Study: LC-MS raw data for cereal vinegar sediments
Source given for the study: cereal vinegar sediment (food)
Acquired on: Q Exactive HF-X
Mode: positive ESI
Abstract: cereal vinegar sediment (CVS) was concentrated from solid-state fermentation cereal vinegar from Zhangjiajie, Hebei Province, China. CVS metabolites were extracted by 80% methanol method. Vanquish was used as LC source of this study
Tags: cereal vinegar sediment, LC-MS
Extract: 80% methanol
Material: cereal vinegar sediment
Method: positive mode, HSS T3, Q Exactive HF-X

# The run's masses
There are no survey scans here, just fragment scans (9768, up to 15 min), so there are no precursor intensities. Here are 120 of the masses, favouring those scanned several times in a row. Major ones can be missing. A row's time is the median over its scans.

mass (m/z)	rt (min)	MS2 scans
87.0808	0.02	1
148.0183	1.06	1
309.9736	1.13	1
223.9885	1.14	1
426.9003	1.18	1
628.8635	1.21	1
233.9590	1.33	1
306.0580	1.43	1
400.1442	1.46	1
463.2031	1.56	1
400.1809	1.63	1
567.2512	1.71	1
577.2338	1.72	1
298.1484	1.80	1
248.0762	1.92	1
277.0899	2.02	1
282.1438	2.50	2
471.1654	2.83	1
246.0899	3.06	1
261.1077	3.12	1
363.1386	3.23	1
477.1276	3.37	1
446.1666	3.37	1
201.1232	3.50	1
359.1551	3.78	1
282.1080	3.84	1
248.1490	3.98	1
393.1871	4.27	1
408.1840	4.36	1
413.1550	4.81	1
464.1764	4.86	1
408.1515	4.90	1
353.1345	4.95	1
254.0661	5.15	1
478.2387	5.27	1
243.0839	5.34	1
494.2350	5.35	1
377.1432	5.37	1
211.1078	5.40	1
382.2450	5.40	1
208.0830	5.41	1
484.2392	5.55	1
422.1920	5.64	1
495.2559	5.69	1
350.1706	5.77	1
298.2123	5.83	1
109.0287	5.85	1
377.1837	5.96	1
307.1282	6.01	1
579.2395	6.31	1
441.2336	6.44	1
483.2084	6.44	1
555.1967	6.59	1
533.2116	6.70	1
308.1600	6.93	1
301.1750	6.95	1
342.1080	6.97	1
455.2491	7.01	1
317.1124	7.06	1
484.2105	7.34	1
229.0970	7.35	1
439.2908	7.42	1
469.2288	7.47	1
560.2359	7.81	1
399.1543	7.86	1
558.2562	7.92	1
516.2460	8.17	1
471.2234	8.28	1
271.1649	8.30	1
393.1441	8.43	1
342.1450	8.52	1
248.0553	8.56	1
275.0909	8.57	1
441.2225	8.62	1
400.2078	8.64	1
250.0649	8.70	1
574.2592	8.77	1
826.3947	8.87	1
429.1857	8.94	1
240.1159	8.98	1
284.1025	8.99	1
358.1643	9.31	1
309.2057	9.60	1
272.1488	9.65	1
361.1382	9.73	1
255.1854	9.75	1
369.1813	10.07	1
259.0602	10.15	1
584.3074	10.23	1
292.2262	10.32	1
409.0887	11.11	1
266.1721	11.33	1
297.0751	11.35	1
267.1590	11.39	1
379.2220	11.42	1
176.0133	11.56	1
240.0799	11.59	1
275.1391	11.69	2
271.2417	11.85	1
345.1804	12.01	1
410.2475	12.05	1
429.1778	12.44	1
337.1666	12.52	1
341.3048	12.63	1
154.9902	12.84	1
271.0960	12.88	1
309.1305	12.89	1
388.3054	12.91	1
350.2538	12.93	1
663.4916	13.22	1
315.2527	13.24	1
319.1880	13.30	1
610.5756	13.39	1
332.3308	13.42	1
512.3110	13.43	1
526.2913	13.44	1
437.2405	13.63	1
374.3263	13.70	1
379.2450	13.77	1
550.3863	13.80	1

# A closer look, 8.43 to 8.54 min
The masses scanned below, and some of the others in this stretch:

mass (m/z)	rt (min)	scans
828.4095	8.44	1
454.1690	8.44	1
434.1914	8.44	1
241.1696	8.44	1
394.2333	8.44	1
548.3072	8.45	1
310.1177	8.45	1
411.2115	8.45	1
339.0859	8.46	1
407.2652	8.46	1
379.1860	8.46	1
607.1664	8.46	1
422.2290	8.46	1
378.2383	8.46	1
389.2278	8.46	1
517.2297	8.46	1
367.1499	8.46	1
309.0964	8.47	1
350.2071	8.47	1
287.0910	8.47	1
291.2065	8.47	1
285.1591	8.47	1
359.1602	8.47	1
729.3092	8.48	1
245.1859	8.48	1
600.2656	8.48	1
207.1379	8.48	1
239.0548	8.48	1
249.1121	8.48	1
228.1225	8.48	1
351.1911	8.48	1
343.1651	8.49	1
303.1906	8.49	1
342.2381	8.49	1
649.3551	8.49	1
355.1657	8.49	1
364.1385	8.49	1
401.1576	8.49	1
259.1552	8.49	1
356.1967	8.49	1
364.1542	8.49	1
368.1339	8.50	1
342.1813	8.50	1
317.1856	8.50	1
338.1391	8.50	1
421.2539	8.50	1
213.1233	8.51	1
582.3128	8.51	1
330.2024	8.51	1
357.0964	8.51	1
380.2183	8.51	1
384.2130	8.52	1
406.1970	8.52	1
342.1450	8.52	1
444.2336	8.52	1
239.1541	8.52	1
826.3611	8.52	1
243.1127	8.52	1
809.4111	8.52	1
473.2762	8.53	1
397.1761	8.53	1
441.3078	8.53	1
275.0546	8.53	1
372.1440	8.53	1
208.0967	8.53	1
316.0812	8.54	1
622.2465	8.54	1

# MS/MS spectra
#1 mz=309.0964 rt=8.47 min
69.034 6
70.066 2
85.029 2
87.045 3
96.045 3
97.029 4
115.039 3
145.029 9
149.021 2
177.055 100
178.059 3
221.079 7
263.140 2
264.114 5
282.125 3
The ion is C15H17O7+.
Peaks: m/z 69.034 C4H5O+ | m/z 97.029 C5H5O2+ | m/z 145.029 C9H5O2+ | m/z 177.055 C10H9O3+

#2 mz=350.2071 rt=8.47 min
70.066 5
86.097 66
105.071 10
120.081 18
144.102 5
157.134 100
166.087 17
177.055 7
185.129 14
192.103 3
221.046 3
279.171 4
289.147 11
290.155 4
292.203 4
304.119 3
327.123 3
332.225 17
The ion is C18H28N3O4+.
Peaks: m/z 70.066 C4H8N+ | m/z 86.097 C5H12N+ | m/z 105.071 C8H9+ | m/z 120.081 C8H10N+ | m/z 144.102 C7H14NO2+ | m/z 157.134 C8H17N2O+ | m/z 166.087 C9H12NO2+ | m/z 177.055 C10H9O3+ | m/z 185.129 C9H17N2O2+

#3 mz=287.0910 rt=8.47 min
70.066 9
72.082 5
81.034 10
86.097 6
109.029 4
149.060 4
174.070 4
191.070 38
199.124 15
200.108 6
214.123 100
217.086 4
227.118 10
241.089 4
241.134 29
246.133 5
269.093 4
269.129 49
Best ion formula, uncertain: C16H15O5+. Much of the strong signal is not assigned to this ion.

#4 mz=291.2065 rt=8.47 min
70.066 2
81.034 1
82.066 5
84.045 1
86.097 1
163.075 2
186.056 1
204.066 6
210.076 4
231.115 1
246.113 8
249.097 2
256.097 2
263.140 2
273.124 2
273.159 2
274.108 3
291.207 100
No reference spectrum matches. No formula scored well. Small ions: 86.097 C5H12N+, 84.045 C4H6NO+, 82.066 C5H8N+, 81.034 C5H5O+.

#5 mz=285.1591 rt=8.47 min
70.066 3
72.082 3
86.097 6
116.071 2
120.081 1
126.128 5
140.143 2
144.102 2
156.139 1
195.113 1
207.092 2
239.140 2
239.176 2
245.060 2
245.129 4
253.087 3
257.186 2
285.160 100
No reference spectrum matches. Tentative formulas, best first: C17H21N2O2+ 0.52. Top candidate: [M+H]+ of C17H20N2O2. Assuming C17H21N2O2+: fragments: 245.129 C14H17N2O2+, 207.092 C14H11N2+, 195.113 C10H15N2O2+, 144.102 C7H14NO2+, 126.128 C8H16N+, 120.081 C8H10N+, 116.071 C5H10NO2+, 86.097 C5H12N+, 72.082 C4H10N+, 70.066 C4H8N+.

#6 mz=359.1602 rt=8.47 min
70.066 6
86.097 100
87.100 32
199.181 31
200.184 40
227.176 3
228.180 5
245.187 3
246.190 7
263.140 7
Best ion formula, uncertain: C19H23N2O5+. Another ion of the same compound would help confirm this. Much of the strong signal is not assigned to this ion.

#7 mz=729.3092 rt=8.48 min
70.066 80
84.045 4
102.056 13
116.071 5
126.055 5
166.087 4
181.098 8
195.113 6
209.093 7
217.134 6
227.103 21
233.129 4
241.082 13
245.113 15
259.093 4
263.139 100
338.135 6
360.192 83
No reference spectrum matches. No formula scored well. Small ions: 126.055 C6H8NO2+, 102.056 C4H8NO2+, 70.066 C4H8N+.

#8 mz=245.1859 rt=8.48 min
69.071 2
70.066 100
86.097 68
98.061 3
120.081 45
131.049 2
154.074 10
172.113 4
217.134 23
Ion C12H25N2O3+, likely [M+H]+ of C12H24N2O3; structure open.
Peaks: m/z 70.066 C4H8N+ | m/z 86.097 C5H12N+ | m/z 120.081 C8H10N+
Candidates for C12H24N2O3 [M+H]+, with the chance of each: 0.08 Isoleucylisoleucine, CCC(C)C(N)C(=O)NC(C(=O)O)C(C)CC | 0.06 H-Leu-Ile-OH, CCC(C)C(NC(=O)C(N)CC(C)C)C(=O)O | 0.05 Leucylleucine, CC(C)CC(N)C(=O)NC(CC(C)C)C(=O)O | 0.04 H-Ile-Leu-OH, CCC(C)C(N)C(=O)NC(CC(C)C)C(=O)O | 0.77 something else

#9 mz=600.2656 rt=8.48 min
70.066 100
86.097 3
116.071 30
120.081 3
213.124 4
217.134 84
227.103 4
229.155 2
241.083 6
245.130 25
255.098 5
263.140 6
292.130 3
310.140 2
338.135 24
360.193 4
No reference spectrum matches. No formula scored well. Small ions: 116.071 C5H10NO2+, 70.066 C4H8N+.

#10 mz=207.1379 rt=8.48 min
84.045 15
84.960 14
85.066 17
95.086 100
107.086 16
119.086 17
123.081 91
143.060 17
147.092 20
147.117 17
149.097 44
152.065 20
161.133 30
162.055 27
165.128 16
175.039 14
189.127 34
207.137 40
The ion is C13H19O2+.
Peaks: m/z 85.066 C5H9O+ | m/z 95.086 C7H11+ | m/z 107.086 C8H11+ | m/z 119.086 C9H11+ | m/z 123.081 C8H11O+ | m/z 147.117 C11H15+ | m/z 149.097 C10H13O+ | m/z 161.133 C12H17+ | m/z 165.128 C11H17O+ | m/z 207.137 C13H19O2+ (precursor)

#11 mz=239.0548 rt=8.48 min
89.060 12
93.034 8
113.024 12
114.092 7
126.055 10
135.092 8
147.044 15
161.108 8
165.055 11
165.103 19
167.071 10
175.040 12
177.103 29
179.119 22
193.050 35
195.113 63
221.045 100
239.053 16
Ion C11H11O6+, likely [M+H]+ of C11H10O6; structure open.
Peaks: m/z 93.034 C6H5O+ | m/z 113.024 C5H5O3+ | m/z 147.044 C9H7O2+ | m/z 165.055 C9H9O3+ | m/z 167.071 C9H11O3+ | m/z 175.040 C10H7O3+ | m/z 193.050 C10H9O4+ | m/z 221.045 C11H9O5+

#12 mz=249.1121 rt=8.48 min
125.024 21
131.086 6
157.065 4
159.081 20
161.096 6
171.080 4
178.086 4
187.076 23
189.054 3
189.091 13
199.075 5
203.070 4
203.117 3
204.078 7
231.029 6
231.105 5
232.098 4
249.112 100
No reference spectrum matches. No formula scored well. Mass differences fit C2H4O2 to 189.091. Small ions: 131.086 C10H11+, 125.024 C6H5O3+.

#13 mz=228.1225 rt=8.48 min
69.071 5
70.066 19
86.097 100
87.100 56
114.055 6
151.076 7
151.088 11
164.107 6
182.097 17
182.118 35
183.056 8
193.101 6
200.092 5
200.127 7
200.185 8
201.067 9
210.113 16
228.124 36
Ion C11H18NO4+, likely [M+H]+ of C11H17NO4; structure open. Class: Carboxylic acids and derivatives.
Peaks: m/z 69.071 C5H9+ | m/z 70.066 C4H8N+ | m/z 86.097 C5H12N+ | m/z 114.055 C5H8NO2+ | m/z 151.076 C9H11O2+ | m/z 164.107 C10H14NO+ | m/z 182.118 C10H16NO2+ | m/z 210.113 C11H16NO3+ | m/z 228.124 C11H18NO4+ (precursor)

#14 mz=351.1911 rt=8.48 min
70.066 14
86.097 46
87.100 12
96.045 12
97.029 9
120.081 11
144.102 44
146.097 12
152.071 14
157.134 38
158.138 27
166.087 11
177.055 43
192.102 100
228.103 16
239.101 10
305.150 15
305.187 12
Ion C18H27N2O5+, likely [M+H]+ of C18H26N2O5; structure open.
Peaks: m/z 70.066 C4H8N+ | m/z 86.097 C5H12N+ | m/z 96.045 C5H6NO+ | m/z 97.029 C5H5O2+ | m/z 120.081 C8H10N+ | m/z 144.102 C7H14NO2+ | m/z 146.097 C10H12N+ | m/z 152.071 C8H10NO2+ | m/z 157.134 C8H17N2O+ | m/z 166.087 C9H12NO2+ | m/z 177.055 C10H9O3+ | m/z 192.102 C11H14NO2+ | m/z 305.150 C16H21N2O4+ | m/z 305.187 C17H25N2O3+

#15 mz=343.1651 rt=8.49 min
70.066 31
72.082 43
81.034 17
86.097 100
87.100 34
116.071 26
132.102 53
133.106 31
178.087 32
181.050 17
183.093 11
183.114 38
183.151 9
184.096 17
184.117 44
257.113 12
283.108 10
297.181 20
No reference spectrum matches. No formula scored well. Small ions: 132.102 C6H14NO2+, 116.071 C5H10NO2+, 86.097 C5H12N+, 81.034 C5H5O+.

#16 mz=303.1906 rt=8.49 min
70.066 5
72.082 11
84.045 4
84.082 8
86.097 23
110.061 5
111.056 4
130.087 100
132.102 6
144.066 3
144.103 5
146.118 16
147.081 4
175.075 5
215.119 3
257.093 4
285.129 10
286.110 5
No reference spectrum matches. Tentative formulas, best first: C14H27N2O5+ 0.18. Small ions: 146.118 C7H16NO2+, 132.102 C6H14NO2+, 130.087 C6H12NO2+, 86.097 C5H12N+, 84.082 C5H10N+, 72.082 C4H10N+.

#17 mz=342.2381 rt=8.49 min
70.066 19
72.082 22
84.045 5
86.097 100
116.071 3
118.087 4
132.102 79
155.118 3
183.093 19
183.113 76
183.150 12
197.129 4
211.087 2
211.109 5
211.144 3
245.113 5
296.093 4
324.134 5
Ion C17H32N3O4+, likely [M+H]+ of C17H31N3O4; structure open.
Peaks: m/z 70.066 C4H8N+ | m/z 72.082 C4H10N+ | m/z 84.045 C4H6NO+ | m/z 86.097 C5H12N+ | m/z 118.087 C5H12NO2+ | m/z 132.102 C6H14NO2+ | m/z 183.093 C12H11N2+ | m/z 183.113 C9H15N2O2+ | m/z 183.150 C10H19N2O+ | m/z 197.129 C10H17N2O2+ | m/z 211.109 C10H15N2O3+

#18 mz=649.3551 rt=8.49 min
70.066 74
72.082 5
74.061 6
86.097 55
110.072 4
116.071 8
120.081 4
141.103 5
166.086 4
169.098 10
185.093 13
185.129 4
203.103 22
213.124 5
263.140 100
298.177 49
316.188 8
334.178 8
Ion C31H49N6O9+, likely [M+H]+ of C31H48N6O9; structure open.
Peaks: m/z 70.066 C4H8N+ | m/z 72.082 C4H10N+ | m/z 74.061 C3H8NO+ | m/z 86.097 C5H12N+ | m/z 110.072 C5H8N3+ | m/z 116.071 C5H10NO2+ | m/z 141.103 C7H13N2O+ | m/z 169.098 C8H13N2O2+ | m/z 185.093 C8H13N2O3+ | m/z 185.129 C9H17N2O2+ | m/z 203.103 C8H15N2O4+ | m/z 213.124 C10H17N2O3+ | m/z 263.140 C14H19N2O3+ | m/z 298.177 C14H24N3O4+ | m/z 316.188 C14H26N3O5+ | m/z 334.178 C17H24N3O4+

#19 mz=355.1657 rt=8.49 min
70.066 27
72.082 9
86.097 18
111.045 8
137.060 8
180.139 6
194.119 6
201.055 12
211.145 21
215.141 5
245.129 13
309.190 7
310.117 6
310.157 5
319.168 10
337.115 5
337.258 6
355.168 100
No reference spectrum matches. No formula scored well. Small ions: 111.045 C6H7O2+, 86.097 C5H12N+, 72.082 C4H10N+.

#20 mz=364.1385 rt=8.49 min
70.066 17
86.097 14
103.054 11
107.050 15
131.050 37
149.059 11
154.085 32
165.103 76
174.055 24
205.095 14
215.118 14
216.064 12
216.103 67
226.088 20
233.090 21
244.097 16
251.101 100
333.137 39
Best ion formula, uncertain: C18H22NO7+.
Peaks: m/z 70.066 C4H8N+ | m/z 86.097 C5H12N+ | m/z 103.054 C8H7+ | m/z 107.050 C7H7O+ | m/z 131.050 C9H7O+ | m/z 174.055 C10H8NO2+ | m/z 216.064 C9H12O6+• | m/z 216.103 C13H14NO2+ | m/z 226.088 C14H12NO2+

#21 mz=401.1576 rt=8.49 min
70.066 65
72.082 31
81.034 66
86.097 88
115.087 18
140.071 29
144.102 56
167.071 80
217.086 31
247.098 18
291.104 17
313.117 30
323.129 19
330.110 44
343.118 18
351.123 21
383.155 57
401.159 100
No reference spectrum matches. No formula scored well. Small ions: 144.102 C7H14NO2+, 140.071 C7H10NO2+, 115.087 C5H11N2O+, 86.097 C5H12N+, 81.034 C5H5O+.

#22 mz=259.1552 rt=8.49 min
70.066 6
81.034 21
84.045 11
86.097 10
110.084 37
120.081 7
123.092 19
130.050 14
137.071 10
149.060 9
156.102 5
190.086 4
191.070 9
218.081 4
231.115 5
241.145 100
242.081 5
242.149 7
Ion C14H19N4O+; neutral C14H18N4O, RDBE 8; structure open.
Peaks: m/z 70.066 C4H8N+ | m/z 81.034 C5H5O+ | m/z 84.045 C4H6NO+ | m/z 86.097 C5H12N+ | m/z 120.081 C8H10N+ | m/z 123.092 C7H11N2+ | m/z 137.071 C7H9N2O+ | m/z 241.145 C14H17N4+

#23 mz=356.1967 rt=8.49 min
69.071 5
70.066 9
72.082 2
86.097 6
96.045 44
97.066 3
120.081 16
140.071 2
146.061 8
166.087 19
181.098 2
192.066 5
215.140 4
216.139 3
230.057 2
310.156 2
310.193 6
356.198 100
Ion C20H26N3O3+, likely [M+H]+ of C20H25N3O3; structure open. Class: Carboxylic acids and derivatives.
Peaks: m/z 69.071 C5H9+ | m/z 70.066 C4H8N+ | m/z 72.082 C4H10N+ | m/z 86.097 C5H12N+ | m/z 96.045 C5H6NO+ | m/z 97.066 C6H9O+ | m/z 120.081 C8H10N+ | m/z 140.071 C7H10NO2+ | m/z 146.061 C9H8NO+ | m/z 166.087 C9H12NO2+ | m/z 192.066 C10H10NO3+ | m/z 215.140 C10H19N2O3+ | m/z 216.139 C14H18NO+ | m/z 310.193 C19H24N3O+ | m/z 356.198 C20H26N3O3+ (precursor)

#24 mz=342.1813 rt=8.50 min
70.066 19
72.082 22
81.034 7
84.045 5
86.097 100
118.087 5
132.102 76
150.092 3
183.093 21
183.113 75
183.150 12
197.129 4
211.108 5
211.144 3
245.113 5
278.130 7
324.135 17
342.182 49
Best formula C19H23N3O3 as [M+H]+; not identified further.
Peaks: m/z 70.066 C4H8N+ | m/z 72.082 C4H10N+ | m/z 81.034 C5H5O+ | m/z 84.045 C4H6NO+ | m/z 86.097 C5H12N+ | m/z 118.087 C5H12NO2+ | m/z 132.102 C6H14NO2+ | m/z 183.093 C12H11N2+ | m/z 183.113 C9H15N2O2+ | m/z 183.150 C10H19N2O+ | m/z 197.129 C10H17N2O2+ | m/z 211.108 C10H15N2O3+ | m/z 278.130 C17H16N3O+ | m/z 342.182 C19H24N3O3+ (precursor)

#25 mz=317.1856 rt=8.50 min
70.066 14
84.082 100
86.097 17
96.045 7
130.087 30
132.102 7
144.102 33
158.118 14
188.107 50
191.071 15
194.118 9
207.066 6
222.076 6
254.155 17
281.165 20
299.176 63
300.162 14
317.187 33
Ion C18H25N2O3+, likely [M+H]+ of C18H24N2O3; structure open.
Peaks: m/z 70.066 C4H8N+ | m/z 84.082 C5H10N+ | m/z 86.097 C5H12N+ | m/z 96.045 C5H6NO+ | m/z 130.087 C6H12NO2+ | m/z 132.102 C6H14NO2+ | m/z 144.102 C7H14NO2+ | m/z 158.118 C8H16NO2+ | m/z 188.107 C12H14NO+ | m/z 191.071 C11H11O3+ | m/z 194.118 C11H16NO2+ | m/z 254.155 C17H20NO+ | m/z 299.176 C18H23N2O2+ | m/z 317.187 C18H25N2O3+ (precursor)

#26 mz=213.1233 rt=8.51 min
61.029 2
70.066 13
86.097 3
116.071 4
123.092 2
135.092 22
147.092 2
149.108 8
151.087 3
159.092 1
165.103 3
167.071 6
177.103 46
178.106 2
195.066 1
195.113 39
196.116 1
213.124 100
The ion is C10H17N2O3+. Class: Diazines. Possibly formed in the source.
Peaks: m/z 61.029 C2H5O2+ | m/z 70.066 C4H8N+ | m/z 86.097 C5H12N+ | m/z 116.071 C5H10NO2+ | m/z 123.092 C7H11N2+ | m/z 135.092 C8H11N2+ | m/z 149.108 C9H13N2+ | m/z 151.087 C8H11N2O+ | m/z 165.103 C9H13N2O+ | m/z 167.071 C9H11O3+ | m/z 177.103 C10H13N2O+ | m/z 195.113 C10H15N2O2+ | m/z 213.124 C10H17N2O3+ (precursor)

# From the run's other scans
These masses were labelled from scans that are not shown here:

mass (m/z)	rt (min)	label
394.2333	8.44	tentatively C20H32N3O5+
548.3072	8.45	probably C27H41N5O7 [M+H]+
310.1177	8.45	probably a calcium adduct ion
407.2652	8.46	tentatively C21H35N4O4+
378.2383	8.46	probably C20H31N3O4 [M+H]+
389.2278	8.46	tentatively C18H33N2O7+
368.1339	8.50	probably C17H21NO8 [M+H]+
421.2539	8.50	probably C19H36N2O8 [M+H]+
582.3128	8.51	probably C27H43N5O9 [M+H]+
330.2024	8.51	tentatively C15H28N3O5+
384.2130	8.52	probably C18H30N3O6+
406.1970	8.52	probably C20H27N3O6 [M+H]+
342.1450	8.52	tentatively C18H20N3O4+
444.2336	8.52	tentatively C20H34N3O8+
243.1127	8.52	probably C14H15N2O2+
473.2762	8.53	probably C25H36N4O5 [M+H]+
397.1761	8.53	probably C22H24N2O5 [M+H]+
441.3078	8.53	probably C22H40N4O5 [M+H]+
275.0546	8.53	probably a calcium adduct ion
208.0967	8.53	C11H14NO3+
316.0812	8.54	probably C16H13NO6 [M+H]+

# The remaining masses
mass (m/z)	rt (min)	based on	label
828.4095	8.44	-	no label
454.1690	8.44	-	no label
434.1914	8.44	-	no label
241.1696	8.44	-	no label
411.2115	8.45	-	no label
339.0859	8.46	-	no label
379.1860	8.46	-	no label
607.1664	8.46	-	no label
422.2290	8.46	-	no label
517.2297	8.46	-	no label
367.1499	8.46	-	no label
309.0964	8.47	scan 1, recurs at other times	C15H17O7+ (perhaps background, or a peak's tail)
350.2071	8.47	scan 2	C18H28N3O4+
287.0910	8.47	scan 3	tentatively C16H15O5+ (the spectrum may be mixed)
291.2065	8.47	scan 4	no label
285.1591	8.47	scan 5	no label
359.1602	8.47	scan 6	tentatively C19H23N2O5+ (the spectrum may be mixed)
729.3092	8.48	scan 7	no label
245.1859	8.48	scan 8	probably C12H24N2O3 [M+H]+
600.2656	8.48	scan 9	no label
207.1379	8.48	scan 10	C13H19O2+
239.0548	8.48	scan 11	probably C11H10O6 [M+H]+
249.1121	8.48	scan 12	no label
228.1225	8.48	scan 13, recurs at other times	probably C11H17NO4 [M+H]+ (perhaps background, or a peak's tail)
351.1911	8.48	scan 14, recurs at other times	probably C18H26N2O5 [M+H]+ (perhaps background, or a peak's tail)
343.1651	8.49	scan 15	no label
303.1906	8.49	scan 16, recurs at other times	no label (perhaps background, or a peak's tail)
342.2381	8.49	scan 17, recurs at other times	probably C17H31N3O4 [M+H]+ (perhaps background, or a peak's tail)
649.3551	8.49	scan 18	probably C31H48N6O9 [M+H]+
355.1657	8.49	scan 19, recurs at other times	no label (perhaps background, or a peak's tail)
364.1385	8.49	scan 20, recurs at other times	tentatively C18H22NO7+ (perhaps background, or a peak's tail)
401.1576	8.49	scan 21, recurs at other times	no label (perhaps background, or a peak's tail)
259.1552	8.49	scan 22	C14H19N4O+
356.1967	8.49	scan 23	probably C20H25N3O3 [M+H]+
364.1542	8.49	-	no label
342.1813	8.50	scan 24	probably C19H23N3O3 [M+H]+
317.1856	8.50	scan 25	probably C18H24N2O3 [M+H]+
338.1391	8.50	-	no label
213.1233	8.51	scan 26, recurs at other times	C10H17N2O3+ (perhaps background, or a peak's tail)
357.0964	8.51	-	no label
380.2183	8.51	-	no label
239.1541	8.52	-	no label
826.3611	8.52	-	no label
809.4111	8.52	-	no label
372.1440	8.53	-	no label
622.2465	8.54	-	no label